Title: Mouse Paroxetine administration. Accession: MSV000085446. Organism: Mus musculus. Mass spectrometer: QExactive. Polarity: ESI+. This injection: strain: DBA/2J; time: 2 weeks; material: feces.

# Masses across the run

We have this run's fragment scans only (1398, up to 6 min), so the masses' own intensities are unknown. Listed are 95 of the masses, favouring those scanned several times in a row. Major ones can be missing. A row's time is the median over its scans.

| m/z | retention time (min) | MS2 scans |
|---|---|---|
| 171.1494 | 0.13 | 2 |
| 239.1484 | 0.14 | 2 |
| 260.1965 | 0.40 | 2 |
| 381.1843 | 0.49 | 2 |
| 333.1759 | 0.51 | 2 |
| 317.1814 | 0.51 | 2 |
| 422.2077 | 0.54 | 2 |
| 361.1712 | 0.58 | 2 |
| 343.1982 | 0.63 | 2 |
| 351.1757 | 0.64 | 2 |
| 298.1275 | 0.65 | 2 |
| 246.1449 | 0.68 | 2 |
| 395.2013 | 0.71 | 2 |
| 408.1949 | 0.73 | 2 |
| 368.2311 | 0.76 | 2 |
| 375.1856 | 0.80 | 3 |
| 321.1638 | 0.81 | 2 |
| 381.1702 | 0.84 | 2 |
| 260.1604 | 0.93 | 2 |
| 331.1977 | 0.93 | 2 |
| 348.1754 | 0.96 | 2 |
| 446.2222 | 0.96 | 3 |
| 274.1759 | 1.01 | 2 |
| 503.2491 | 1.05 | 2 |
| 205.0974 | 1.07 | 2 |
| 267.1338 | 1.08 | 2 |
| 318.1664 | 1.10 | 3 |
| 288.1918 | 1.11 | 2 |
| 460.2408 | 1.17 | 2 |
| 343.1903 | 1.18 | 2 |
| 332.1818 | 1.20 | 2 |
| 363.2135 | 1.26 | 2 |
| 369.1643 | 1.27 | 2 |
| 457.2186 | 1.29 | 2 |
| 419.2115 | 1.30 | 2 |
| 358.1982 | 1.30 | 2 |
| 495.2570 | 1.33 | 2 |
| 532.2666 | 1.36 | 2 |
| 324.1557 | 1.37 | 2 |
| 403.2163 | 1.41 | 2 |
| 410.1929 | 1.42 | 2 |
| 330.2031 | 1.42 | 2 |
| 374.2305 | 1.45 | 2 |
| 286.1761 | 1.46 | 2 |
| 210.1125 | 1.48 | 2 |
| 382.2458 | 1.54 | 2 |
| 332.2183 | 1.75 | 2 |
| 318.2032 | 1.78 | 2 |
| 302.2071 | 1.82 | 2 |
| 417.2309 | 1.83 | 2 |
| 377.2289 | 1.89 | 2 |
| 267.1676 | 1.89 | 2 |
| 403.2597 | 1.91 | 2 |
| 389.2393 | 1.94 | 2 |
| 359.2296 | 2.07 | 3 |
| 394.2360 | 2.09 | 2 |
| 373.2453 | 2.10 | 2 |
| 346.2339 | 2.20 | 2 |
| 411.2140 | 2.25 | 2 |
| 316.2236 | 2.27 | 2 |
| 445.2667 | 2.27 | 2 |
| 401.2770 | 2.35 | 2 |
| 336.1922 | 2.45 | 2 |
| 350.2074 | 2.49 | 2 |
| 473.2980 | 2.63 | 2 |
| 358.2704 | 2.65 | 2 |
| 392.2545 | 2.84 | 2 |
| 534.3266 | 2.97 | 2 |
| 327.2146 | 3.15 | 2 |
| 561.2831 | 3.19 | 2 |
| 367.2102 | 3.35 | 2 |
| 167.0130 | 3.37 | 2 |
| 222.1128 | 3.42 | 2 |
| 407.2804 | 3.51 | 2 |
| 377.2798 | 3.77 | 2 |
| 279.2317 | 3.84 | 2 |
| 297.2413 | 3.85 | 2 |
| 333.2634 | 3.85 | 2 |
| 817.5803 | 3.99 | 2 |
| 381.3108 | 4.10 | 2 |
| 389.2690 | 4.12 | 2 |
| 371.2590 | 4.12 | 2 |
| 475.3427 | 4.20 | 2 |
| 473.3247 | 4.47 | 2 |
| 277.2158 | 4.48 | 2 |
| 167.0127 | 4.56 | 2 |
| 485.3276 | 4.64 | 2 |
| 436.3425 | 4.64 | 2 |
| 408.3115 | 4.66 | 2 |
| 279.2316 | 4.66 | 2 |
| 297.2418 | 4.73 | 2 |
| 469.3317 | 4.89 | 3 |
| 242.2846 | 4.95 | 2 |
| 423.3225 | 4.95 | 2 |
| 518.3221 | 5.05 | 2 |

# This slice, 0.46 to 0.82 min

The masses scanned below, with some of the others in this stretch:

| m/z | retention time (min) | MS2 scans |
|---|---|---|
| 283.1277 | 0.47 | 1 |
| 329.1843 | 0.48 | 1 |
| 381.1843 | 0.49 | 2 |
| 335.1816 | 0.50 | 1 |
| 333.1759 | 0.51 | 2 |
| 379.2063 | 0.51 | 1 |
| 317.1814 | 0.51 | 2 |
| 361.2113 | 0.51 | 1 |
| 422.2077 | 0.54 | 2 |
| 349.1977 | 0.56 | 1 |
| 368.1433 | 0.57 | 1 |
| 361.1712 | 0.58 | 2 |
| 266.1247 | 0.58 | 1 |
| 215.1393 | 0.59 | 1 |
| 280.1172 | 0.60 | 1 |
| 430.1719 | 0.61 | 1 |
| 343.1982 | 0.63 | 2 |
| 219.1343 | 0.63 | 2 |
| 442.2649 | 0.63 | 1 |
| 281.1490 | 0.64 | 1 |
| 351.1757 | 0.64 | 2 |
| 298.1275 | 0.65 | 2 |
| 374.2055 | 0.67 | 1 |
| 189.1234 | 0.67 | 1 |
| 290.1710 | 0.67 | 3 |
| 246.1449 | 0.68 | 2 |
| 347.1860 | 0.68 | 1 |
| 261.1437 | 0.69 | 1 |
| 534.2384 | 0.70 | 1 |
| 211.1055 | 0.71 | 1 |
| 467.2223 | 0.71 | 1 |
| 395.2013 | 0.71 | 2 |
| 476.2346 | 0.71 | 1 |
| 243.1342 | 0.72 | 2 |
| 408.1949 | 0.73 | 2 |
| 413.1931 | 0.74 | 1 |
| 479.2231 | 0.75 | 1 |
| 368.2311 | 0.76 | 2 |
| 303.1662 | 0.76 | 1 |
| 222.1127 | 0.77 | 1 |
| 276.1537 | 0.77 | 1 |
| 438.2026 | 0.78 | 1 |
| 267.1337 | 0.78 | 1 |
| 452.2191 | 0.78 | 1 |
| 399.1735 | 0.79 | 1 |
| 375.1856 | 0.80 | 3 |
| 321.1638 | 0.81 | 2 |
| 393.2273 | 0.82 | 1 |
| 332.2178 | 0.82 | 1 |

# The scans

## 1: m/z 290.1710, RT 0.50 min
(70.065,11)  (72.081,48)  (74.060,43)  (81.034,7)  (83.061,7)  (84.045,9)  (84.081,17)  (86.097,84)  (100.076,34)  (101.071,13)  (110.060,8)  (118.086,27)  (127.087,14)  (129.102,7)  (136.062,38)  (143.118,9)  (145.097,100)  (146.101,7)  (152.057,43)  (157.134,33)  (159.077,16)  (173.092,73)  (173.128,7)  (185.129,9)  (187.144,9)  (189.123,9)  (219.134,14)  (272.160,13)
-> Ion C12H24N3O5+, likely [M+H]+ of C12H23N3O5; structure open. Confidence 0.99.
Annotated peaks:
m/z 272.160 C12H22N3O4+ (loss of H2O)
m/z 219.134 C9H19N2O4+ (loss of C3H5NO)
m/z 189.123 C8H17N2O3+
m/z 187.144 C9H19N2O2+
m/z 185.129 C9H17N2O2+
m/z 173.128 C8H17N2O2+
m/z 173.092 C7H13N2O3+
m/z 159.077 C6H11N2O3+
m/z 157.134 C8H17N2O+
m/z 145.097 C6H13N2O2+
m/z 143.118 C7H15N2O+
m/z 127.087 C6H11N2O+
m/z 118.086 C5H12NO2+
m/z 110.060 C6H8NO+
m/z 101.071 C4H9N2O+
m/z 100.076 C5H10NO+
m/z 86.097 C5H12N+
m/z 84.081 C5H10N+
m/z 84.045 C4H6NO+
m/z 83.061 C4H7N2+
m/z 81.034 C5H5O+
m/z 74.060 C3H8NO+
m/z 72.081 C4H10N+
m/z 70.065 C4H8N+

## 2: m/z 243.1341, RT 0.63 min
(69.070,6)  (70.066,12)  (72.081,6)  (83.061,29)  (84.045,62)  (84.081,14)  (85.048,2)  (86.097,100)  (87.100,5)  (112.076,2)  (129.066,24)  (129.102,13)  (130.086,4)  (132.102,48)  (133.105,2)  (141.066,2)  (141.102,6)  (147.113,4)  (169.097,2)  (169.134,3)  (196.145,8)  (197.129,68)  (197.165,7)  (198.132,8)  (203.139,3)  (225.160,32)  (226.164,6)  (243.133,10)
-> The ion is C11H19N2O4+. Confidence 1.00. Likely class: Carboxylic acids and derivatives.
Annotated peaks:
m/z 243.133 C11H19N2O4+ precursor
m/z 197.129 C10H17N2O2+ (loss of CH2O2)
m/z 141.102 C7H13N2O+
m/z 132.102 C6H14NO2+
m/z 129.066 C5H9N2O2+
m/z 86.097 C5H12N+
m/z 84.081 C5H10N+
m/z 84.045 C4H6NO+
m/z 83.061 C4H7N2+
m/z 72.081 C4H10N+
m/z 70.066 C4H8N+
m/z 69.070 C5H9+

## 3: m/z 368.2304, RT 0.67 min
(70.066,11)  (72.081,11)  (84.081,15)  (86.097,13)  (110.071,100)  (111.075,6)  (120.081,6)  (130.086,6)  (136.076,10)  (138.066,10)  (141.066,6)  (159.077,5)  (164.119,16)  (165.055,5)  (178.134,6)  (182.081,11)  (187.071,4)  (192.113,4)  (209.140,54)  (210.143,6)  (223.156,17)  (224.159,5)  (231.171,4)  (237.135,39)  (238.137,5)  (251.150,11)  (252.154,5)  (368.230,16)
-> Ion C17H30N5O4+, likely [M+H]+ of C17H29N5O4; structure open. Confidence 1.00.
Annotated peaks:
m/z 368.230 C17H30N5O4+ precursor
m/z 251.150 C12H19N4O2+
m/z 237.135 C11H17N4O2+
m/z 231.171 C11H23N2O3+
m/z 223.156 C11H19N4O+
m/z 209.140 C10H17N4O+
m/z 187.071 C7H11N2O4+
m/z 182.081 C9H12NO3+
m/z 178.134 C10H16N3+
m/z 165.055 C9H9O3+
m/z 164.119 C9H14N3+
m/z 159.077 C6H11N2O3+
m/z 141.066 C6H9N2O2+
m/z 138.066 C6H8N3O+
m/z 136.076 C8H10NO+
m/z 130.086 C6H12NO2+
m/z 110.071 C5H8N3+
m/z 86.097 C5H12N+
m/z 84.081 C5H10N+
m/z 72.081 C4H10N+
m/z 70.066 C4H8N+
Chance of each structure for C17H29N5O4 [M+H]+:
CCC(C)C(NC(=O)C(NC(=O)C(N)Cc1cnc[nH]1)C(C)C)C(=O)O (0.17)
CC(C)CC(NC(=O)C(NC(=O)C(N)Cc1cnc[nH]1)C(C)C)C(=O)O (0.06)
not listed (0.77)

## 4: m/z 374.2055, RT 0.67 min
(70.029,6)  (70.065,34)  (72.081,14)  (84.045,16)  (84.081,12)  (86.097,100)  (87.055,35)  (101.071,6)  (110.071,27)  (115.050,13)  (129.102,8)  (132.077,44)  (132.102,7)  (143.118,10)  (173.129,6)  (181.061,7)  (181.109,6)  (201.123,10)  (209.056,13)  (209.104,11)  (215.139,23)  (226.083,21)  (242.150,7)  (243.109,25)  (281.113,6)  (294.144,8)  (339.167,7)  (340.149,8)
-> Ion C15H28N5O6+, likely [M+H]+ of C15H27N5O6; structure open. Confidence 0.99. Likely class: Polypeptides.
Annotated peaks:
m/z 339.167 C15H23N4O5+ (loss of H2O + NH3)
m/z 294.144 C14H20N3O4+
m/z 281.113 C13H17N2O5+
m/z 243.109 C9H15N4O4+
m/z 242.150 C11H20N3O3+
m/z 226.083 C9H12N3O4+
m/z 215.139 C10H19N2O3+
m/z 209.104 C9H13N4O2+
m/z 201.123 C9H17N2O3+
m/z 181.109 C8H13N4O+
m/z 181.061 C8H9N2O3+
m/z 173.129 C8H17N2O2+
m/z 143.118 C7H15N2O+
m/z 132.102 C6H14NO2+
m/z 132.077 C4H10N3O2+
m/z 115.050 C4H7N2O2+
m/z 110.071 C5H8N3+
m/z 101.071 C4H9N2O+
m/z 87.055 C3H7N2O+
m/z 86.097 C5H12N+
m/z 84.081 C5H10N+
m/z 84.045 C4H6NO+
m/z 72.081 C4H10N+
m/z 70.065 C4H8N+
m/z 70.029 C3H4NO+
Chance of each structure for C15H27N5O6 [M+H]+:
Asn-Gln-Ile, CCC(C)C(NC(=O)C(CCC(N)=O)NC(=O)C(N)CC(N)=O)C(=O)O (0.09)
Asn-Gln-Leu, CC(C)CC(NC(=O)C(CCC(N)=O)NC(=O)C(N)CC(N)=O)C(=O)O (0.07)
not listed (0.84)

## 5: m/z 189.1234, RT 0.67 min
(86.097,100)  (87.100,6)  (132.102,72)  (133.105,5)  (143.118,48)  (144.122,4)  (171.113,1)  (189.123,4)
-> Ion C8H17N2O3+, likely [M+H]+ of C8H16N2O3; structure open. Confidence 0.97. Likely class: Carboxylic acids and derivatives.
Annotated peaks:
m/z 189.123 C8H17N2O3+ precursor
m/z 143.118 C7H15N2O+ (loss of CH2O2)
m/z 132.102 C6H14NO2+ (loss of C2H3NO)
m/z 86.097 C5H12N+
Chance of each structure for C8H16N2O3 [M+H]+:
Gly-Ile, CCC(C)C(NC(=O)CN)C(=O)O (0.15)
Gly-Leu, CC(C)CC(NC(=O)CN)C(=O)O (0.12)
not listed (0.73)

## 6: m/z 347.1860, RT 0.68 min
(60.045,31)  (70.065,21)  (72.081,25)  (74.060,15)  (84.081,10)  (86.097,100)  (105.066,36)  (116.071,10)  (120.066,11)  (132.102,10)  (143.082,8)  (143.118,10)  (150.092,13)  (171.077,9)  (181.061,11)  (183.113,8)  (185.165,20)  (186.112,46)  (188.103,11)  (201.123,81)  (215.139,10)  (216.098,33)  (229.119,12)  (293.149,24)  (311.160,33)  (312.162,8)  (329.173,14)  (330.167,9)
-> By mass alone: 116.071 C5H10NO2+, 86.097 C5H12N+, 84.081 C5H10N+, 74.060 C3H8NO+, 72.081 C4H10N+, 70.065 C4H8N+, 60.045 C2H6NO+. Commonly read as 86.097 (leucine or isoleucine immonium), 70.065 (proline immonium), though other structures fit. Formula: undetermined. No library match.

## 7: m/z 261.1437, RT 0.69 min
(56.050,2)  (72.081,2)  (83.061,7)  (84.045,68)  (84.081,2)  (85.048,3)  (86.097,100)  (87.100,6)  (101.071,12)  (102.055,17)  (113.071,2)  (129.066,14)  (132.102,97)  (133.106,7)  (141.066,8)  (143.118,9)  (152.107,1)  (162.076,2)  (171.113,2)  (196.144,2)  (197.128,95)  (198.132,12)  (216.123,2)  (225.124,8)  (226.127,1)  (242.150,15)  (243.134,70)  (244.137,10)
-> Ion C11H21N2O5+, likely [M+H]+ of C11H20N2O5; structure open. Confidence 0.99.
Annotated peaks:
m/z 243.134 C11H19N2O4+ (loss of H2O)
m/z 225.124 C11H17N2O3+ (loss of 2 H2O)
m/z 197.128 C10H17N2O2+ (loss of CH2O2 + H2O)
m/z 143.118 C7H15N2O+
m/z 141.066 C6H9N2O2+
m/z 132.102 C6H14NO2+
m/z 129.066 C5H9N2O2+
m/z 102.055 C4H8NO2+
m/z 101.071 C4H9N2O+
m/z 86.097 C5H12N+
m/z 84.045 C4H6NO+
m/z 83.061 C4H7N2+
Chance of each structure for C11H20N2O5 [M+H]+:
glutamylisoleucine, CCC(C)C(NC(=O)C(N)CCC(=O)O)C(=O)O (0.43)
Glu-Leu, CC(C)CC(NC(=O)C(N)CCC(=O)O)C(=O)O (0.03)
gamma-Glu-Ile, CCC(C)C(NC(=O)CCC(N)C(=O)O)C(=O)O (0.03)
not listed (0.51)

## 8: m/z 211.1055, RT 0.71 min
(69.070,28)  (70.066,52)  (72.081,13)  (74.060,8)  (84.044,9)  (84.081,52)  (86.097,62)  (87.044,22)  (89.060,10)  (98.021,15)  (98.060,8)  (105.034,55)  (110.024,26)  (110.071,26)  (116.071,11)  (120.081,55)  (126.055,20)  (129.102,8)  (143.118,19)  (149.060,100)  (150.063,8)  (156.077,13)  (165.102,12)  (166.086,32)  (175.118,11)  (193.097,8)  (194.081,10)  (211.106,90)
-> Appears at about the same time as scan 5, and the two masses fit one molecule, C8H16N2O3, as [M+H]+ there and [M+Na]+ here. The ion is then C8H16N2NaO3+.
Annotated peaks:
m/z 211.106 C8H16N2NaO3+ precursor
m/z 143.118 C7H15N2O+ (loss of CHNaO2)
m/z 126.055 C6H8NO2+
m/z 116.071 C5H10NO2+ (loss of C3H6NNaO)
m/z 110.024 C5H4NO2+
m/z 105.034 C7H5O+
m/z 98.060 C5H8NO+
m/z 98.021 C2H5NNaO2+
m/z 89.060 C4H9O2+
m/z 87.044 C4H7O2+
m/z 86.097 C5H12N+
m/z 84.081 C5H10N+
m/z 84.044 C4H6NO+
m/z 74.060 C3H8NO+
m/z 72.081 C4H10N+
m/z 70.066 C4H8N+
m/z 69.070 C5H9+

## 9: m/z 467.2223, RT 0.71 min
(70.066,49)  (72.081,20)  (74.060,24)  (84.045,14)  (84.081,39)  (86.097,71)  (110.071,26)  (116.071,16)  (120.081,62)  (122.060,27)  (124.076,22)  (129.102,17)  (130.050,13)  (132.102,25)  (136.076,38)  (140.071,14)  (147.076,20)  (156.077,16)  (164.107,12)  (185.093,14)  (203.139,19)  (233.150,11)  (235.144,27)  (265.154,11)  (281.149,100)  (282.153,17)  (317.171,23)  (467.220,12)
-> By mass alone: 147.076 C5H11N2O3+, 140.071 C7H10NO2+, 130.050 C5H8NO3+, 116.071 C5H10NO2+, 86.097 C5H12N+, 84.081 C5H10N+, 84.045 C4H6NO+, 74.060 C3H8NO+, 72.081 C4H10N+, 70.066 C4H8N+. Commonly read as 86.097 (leucine or isoleucine immonium), 84.081 (lysine or pipecolate immonium), 70.066 (proline immonium), though other structures fit. Formula: undetermined. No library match.

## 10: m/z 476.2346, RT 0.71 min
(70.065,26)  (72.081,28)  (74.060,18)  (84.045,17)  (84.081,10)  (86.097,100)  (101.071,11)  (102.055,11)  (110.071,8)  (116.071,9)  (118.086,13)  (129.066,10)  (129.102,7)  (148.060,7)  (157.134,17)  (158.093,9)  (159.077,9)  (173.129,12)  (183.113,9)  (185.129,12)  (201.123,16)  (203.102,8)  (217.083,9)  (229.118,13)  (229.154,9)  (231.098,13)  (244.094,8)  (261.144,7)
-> Tentative composition C19H34N5O9+. The call may need more than this one scan. Confidence 0.61.
Annotated peaks:
m/z 261.144 C11H21N2O5+
m/z 244.094 C9H14N3O5+
m/z 231.098 C9H15N2O5+
m/z 229.154 C11H21N2O3+
m/z 229.118 C10H17N2O4+
m/z 217.083 C8H13N2O5+
m/z 203.102 C8H15N2O4+
m/z 201.123 C9H17N2O3+
m/z 185.129 C9H17N2O2+
m/z 183.113 C9H15N2O2+
m/z 173.129 C8H17N2O2+
m/z 159.077 C6H11N2O3+
m/z 158.093 C6H12N3O2+
m/z 157.134 C8H17N2O+
m/z 148.060 C5H10NO4+
m/z 129.066 C5H9N2O2+
m/z 118.086 C5H12NO2+
m/z 116.071 C5H10NO2+
m/z 110.071 C5H8N3+
m/z 102.055 C4H8NO2+
m/z 101.071 C4H9N2O+
m/z 86.097 C5H12N+
m/z 84.081 C5H10N+
m/z 84.045 C4H6NO+
m/z 74.060 C3H8NO+
m/z 72.081 C4H10N+
m/z 70.065 C4H8N+

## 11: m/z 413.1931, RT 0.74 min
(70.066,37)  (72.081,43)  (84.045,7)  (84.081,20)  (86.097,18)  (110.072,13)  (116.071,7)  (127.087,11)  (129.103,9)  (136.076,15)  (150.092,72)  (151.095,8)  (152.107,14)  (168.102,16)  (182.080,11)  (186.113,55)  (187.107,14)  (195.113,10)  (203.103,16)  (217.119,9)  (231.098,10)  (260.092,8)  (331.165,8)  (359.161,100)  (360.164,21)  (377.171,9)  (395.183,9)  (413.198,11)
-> Precursor loses 3 H2O to 359.161. By mass alone: 116.071 C5H10NO2+, 86.097 C5H12N+, 84.081 C5H10N+, 84.045 C4H6NO+, 72.081 C4H10N+, 70.066 C4H8N+. Commonly read as 86.097 (leucine or isoleucine immonium), 84.081 (lysine or pipecolate immonium), 70.066 (proline immonium), though other structures fit. Formula candidates: C19H29N2O8+ 0.32. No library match.

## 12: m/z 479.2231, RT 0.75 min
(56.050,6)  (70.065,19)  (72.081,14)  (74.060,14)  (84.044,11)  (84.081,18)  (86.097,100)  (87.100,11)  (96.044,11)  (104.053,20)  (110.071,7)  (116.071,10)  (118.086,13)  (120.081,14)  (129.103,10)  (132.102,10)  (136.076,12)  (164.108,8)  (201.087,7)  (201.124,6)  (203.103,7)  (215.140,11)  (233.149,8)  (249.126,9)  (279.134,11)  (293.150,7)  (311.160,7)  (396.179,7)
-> By mass alone: 164.108 C10H14NO+, 118.086 C5H12NO2+, 116.071 C5H10NO2+, 86.097 C5H12N+, 84.081 C5H10N+, 84.044 C4H6NO+, 74.060 C3H8NO+, 72.081 C4H10N+, 70.065 C4H8N+, 56.050 C3H6N+. Commonly read as 86.097 (leucine or isoleucine immonium), 84.081 (lysine or pipecolate immonium), 70.065 (proline immonium), though other structures fit. Formula candidates: C20H35N2O11+ 0.23. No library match.

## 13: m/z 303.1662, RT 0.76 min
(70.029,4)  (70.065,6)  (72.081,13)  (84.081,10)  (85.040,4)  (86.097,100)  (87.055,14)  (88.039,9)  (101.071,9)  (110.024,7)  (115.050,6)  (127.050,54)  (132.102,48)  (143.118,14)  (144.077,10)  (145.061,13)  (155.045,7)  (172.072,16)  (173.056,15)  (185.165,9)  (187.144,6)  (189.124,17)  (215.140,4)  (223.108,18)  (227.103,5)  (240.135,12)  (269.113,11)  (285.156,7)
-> Ion C12H23N4O5+, likely [M+H]+ of C12H22N4O5; structure open. Confidence 1.00.
Annotated peaks:
m/z 285.156 C12H21N4O4+ (loss of H2O)
m/z 240.135 C11H18N3O3+ (loss of CH5NO2)
m/z 227.103 C10H15N2O4+ (loss of C2H8N2O)
m/z 223.108 C11H15N2O3+
m/z 215.140 C10H19N2O3+ (loss of C2H4N2O2)
m/z 189.124 C8H17N2O3+
m/z 187.144 C9H19N2O2+
m/z 185.165 C10H21N2O+
m/z 173.056 C6H9N2O4+
m/z 172.072 C6H10N3O3+
m/z 155.045 C6H7N2O3+
m/z 145.061 C5H9N2O3+
m/z 144.077 C5H10N3O2+
m/z 143.118 C7H15N2O+
m/z 132.102 C6H14NO2+
m/z 127.050 C5H7N2O2+
m/z 115.050 C4H7N2O2+
m/z 110.024 C5H4NO2+
m/z 101.071 C4H9N2O+
m/z 88.039 C3H6NO2+
m/z 87.055 C3H7N2O+
m/z 86.097 C5H12N+
m/z 85.040 C3H5N2O+
m/z 84.081 C5H10N+
m/z 72.081 C4H10N+
m/z 70.065 C4H8N+
m/z 70.029 C3H4NO+

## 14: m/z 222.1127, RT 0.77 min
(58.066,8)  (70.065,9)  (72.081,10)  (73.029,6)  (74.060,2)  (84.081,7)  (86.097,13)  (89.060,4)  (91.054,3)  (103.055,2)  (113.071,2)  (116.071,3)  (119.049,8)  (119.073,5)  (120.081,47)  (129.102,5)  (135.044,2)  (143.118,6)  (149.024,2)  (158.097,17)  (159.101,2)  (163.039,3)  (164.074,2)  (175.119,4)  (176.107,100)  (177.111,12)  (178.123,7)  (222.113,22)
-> Ion C12H16NO3+, likely [M+H]+ of C12H15NO3; structure open. Confidence 0.98.
Annotated peaks:
m/z 222.113 C12H16NO3+ precursor
m/z 178.123 C11H16NO+ (loss of CO2)
m/z 176.107 C11H14NO+ (loss of CH2O2)
m/z 158.097 C11H12N+ (loss of CH2O2 + H2O)
m/z 119.049 C8H7O+
m/z 86.097 C5H12N+
m/z 84.081 C5H10N+
m/z 73.029 C3H5O2+
m/z 72.081 C4H10N+
m/z 70.065 C4H8N+
m/z 58.066 C3H8N+
Chance of each structure for C12H15NO3 [M+H]+:
3-phenyl-2-(propanoylamino)propanoic acid, CCC(=O)NC(Cc1ccccc1)C(=O)O (0.08)
2-(2-oxopropylamino)-3-phenylpropanoic acid, CC(=O)CNC(Cc1ccccc1)C(=O)O (0.04)
not listed (0.88)

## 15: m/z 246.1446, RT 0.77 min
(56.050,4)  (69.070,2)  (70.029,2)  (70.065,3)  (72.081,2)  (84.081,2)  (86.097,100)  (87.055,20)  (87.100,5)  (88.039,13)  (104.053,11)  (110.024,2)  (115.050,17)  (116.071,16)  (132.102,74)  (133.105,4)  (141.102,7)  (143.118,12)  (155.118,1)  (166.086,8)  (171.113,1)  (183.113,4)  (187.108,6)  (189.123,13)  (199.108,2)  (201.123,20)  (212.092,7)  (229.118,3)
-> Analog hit: aspartylleucine | CC(C)CC(NC(=O)C(N)CC(=O)O)C(=O)O | [M+H]+ | delta -0.9840 | +HN -O. Likely C10H19N3O4, observed as [M+H]+. Suggests O replaced by NH (such as acid to amide). The scaffold is a hypothesis.
Annotated peaks:
m/z 229.118 C10H17N2O4+ (loss of NH3)
m/z 201.123 C9H17N2O3+ (loss of CH3NO)
m/z 189.123 C8H17N2O3+ (loss of C2H3NO)
m/z 187.108 C8H15N2O3+ (loss of C2H5NO)
m/z 183.113 C9H15N2O2+ (loss of CH5NO2)
m/z 166.086 C9H12NO2+
m/z 155.118 C8H15N2O+ (loss of C2H5NO3)
m/z 143.118 C7H15N2O+
m/z 141.102 C7H13N2O+
m/z 132.102 C6H14NO2+
m/z 116.071 C5H10NO2+
m/z 115.050 C4H7N2O2+
m/z 110.024 C5H4NO2+
m/z 88.039 C3H6NO2+
m/z 87.055 C3H7N2O+
m/z 86.097 C5H12N+
m/z 84.081 C5H10N+
m/z 72.081 C4H10N+
m/z 70.065 C4H8N+
m/z 70.029 C3H4NO+
m/z 69.070 C5H9+
m/z 56.050 C3H6N+

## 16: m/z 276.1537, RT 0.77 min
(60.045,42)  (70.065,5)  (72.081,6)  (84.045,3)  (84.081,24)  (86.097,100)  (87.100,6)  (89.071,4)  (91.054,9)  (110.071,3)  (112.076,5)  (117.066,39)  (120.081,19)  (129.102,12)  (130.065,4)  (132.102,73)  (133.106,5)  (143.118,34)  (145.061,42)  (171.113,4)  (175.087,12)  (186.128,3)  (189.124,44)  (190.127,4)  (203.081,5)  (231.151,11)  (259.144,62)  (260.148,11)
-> Ion C11H22N3O5+, likely [M+H]+ of C11H21N3O5; structure open. Confidence 0.94.
Annotated peaks:
m/z 189.124 C8H17N2O3+ (loss of C3H5NO2)
m/z 175.087 C10H11N2O+
m/z 171.113 C8H15N2O2+
m/z 145.061 C5H9N2O3+
m/z 143.118 C7H15N2O+
m/z 132.102 C6H14NO2+
m/z 130.065 C9H8N+
m/z 117.066 C4H9N2O2+
m/z 112.076 C6H10NO+
m/z 91.054 C7H7+
m/z 86.097 C5H12N+
m/z 84.081 C5H10N+
m/z 72.081 C4H10N+
m/z 70.065 C4H8N+
m/z 60.045 C2H6NO+
Chance of each structure for C11H21N3O5 [M+H]+:
Ser-Gly-Leu, CC(C)CC(NC(=O)CNC(=O)C(N)CO)C(=O)O (0.28)
Ser-Gly-Ile, CCC(C)C(NC(=O)CNC(=O)C(N)CO)C(=O)O (0.09)
not listed (0.63)

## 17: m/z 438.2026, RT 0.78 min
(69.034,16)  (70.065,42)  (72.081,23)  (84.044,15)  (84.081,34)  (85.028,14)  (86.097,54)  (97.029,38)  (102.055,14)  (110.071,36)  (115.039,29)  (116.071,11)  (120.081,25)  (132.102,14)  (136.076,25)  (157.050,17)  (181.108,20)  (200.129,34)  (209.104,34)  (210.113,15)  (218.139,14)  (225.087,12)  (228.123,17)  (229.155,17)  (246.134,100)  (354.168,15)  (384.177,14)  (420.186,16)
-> By mass alone: 116.071 C5H10NO2+, 115.039 C5H7O3+, 102.055 C4H8NO2+, 86.097 C5H12N+, 85.028 C4H5O2+, 84.081 C5H10N+, 84.044 C4H6NO+, 72.081 C4H10N+, 70.065 C4H8N+, 69.034 C4H5O+. Commonly read as 86.097 (leucine or isoleucine immonium), 84.081 (lysine or pipecolate immonium), 84.044 (glutamate or glutamine fragment), though other structures fit. Formula candidates: C24H28N3O5+ 0.49. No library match.

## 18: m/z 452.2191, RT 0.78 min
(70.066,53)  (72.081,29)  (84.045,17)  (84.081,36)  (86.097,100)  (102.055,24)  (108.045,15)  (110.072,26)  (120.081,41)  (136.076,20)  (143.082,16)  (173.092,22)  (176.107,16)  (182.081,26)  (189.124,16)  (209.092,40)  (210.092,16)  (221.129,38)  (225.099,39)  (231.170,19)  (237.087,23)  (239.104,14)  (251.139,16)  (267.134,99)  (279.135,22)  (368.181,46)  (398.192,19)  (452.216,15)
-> By mass alone: 102.055 C4H8NO2+, 86.097 C5H12N+, 84.081 C5H10N+, 84.045 C4H6NO+, 72.081 C4H10N+, 70.066 C4H8N+. Commonly read as 86.097 (leucine or isoleucine immonium), 84.081 (lysine or pipecolate immonium), 84.045 (glutamate or glutamine fragment), though other structures fit. Formula candidates: C25H30N3O5+ 0.14. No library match.

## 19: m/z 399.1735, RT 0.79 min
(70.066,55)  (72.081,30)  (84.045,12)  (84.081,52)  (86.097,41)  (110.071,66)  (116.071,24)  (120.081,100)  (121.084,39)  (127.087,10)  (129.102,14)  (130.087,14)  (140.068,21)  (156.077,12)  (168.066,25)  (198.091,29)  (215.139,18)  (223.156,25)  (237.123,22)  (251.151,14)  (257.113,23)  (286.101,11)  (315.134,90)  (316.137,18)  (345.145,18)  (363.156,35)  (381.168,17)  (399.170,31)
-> Tentative composition C16H28N2NaO8+. This ion alone may not settle the call. Confidence 0.67.
Annotated peaks:
m/z 399.170 C16H28N2NaO8+ precursor
m/z 257.113 C11H17N2O5+
m/z 237.123 C12H17N2O3+
m/z 215.139 C10H19N2O3+
m/z 198.091 C13H12NO+
m/z 168.066 C8H10NO3+
m/z 140.068 C5H11NNaO2+
m/z 130.087 C6H12NO2+
m/z 127.087 C6H11N2O+
m/z 116.071 C5H10NO2+
m/z 86.097 C5H12N+
m/z 84.081 C5H10N+
m/z 84.045 C4H6NO+
m/z 72.081 C4H10N+
m/z 70.066 C4H8N+

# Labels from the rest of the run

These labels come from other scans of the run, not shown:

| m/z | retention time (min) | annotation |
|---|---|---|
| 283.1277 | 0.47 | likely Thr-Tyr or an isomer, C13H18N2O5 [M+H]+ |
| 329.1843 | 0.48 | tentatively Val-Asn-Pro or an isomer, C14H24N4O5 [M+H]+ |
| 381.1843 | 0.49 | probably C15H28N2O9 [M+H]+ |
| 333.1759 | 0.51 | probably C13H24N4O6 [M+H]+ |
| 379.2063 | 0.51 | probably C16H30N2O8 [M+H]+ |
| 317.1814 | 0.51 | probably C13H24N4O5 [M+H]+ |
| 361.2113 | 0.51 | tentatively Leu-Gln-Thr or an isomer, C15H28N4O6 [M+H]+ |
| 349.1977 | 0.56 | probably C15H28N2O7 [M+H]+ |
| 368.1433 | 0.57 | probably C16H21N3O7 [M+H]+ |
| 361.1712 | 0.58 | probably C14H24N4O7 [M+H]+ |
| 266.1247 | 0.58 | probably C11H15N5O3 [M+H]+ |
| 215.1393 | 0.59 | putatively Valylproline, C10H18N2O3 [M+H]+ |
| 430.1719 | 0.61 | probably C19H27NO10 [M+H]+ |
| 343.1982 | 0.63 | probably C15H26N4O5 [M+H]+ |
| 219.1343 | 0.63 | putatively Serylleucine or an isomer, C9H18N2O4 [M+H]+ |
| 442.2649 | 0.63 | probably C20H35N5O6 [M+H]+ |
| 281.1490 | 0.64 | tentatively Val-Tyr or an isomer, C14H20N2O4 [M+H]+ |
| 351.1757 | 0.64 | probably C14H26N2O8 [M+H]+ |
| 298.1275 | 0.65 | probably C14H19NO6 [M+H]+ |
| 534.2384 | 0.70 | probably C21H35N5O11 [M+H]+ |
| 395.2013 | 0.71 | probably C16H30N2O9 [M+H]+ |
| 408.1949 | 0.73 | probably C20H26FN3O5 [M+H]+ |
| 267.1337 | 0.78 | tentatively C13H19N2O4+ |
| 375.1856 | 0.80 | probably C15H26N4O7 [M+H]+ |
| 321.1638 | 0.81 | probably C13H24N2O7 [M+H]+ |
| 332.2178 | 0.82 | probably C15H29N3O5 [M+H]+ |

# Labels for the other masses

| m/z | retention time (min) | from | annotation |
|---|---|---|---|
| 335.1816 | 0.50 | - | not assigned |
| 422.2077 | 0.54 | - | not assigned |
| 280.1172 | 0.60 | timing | probably [M+H-H2O]+ of the molecule that gives 298.1275 (C14H19NO6) |
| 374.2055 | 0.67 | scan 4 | probably C15H27N5O6 [M+H]+ |
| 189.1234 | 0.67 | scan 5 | probably C8H16N2O3 [M+H]+ |
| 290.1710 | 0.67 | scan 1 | probably C12H23N3O5 [M+H]+ |
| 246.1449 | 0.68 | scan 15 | probably C10H19N3O4 [M+H]+ |
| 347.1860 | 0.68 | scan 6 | not assigned |
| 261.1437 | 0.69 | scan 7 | probably C11H20N2O5 [M+H]+ |
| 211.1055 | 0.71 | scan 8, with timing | probably [M+Na]+ of the molecule that gives 189.1234 (C8H16N2O3) |
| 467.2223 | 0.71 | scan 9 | not assigned |
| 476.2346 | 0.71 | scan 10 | tentatively C19H34N5O9+ |
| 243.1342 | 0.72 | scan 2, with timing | probably [M+H-H2O]+ of the molecule that gives 261.1437 (C11H20N2O5) |
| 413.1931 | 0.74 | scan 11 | not assigned |
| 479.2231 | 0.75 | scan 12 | not assigned |
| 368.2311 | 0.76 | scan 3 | probably C17H29N5O4 [M+H]+ |
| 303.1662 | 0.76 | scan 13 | probably C12H22N4O5 [M+H]+ |
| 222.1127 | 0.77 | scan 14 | probably C12H15NO3 [M+H]+ |
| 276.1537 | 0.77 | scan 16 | probably C11H21N3O5 [M+H]+ |
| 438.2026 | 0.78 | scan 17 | not assigned |
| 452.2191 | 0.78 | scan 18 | not assigned |
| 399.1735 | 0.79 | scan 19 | tentatively C16H28N2NaO8+ |
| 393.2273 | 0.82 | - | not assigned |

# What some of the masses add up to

- At 0.65 min, 2 masses probably come from one molecule, C14H19NO6: 298.1275 [M+H]+ and 280.1172 [M+H-H2O]+.
- At 0.67 min, 2 masses probably come from one molecule, C8H16N2O3: 189.1234 [M+H]+ and 211.1055 [M+Na]+.
- At 0.69 min, 2 masses probably come from one molecule, C11H20N2O5: 261.1437 [M+H]+ and 243.1342 [M+H-H2O]+.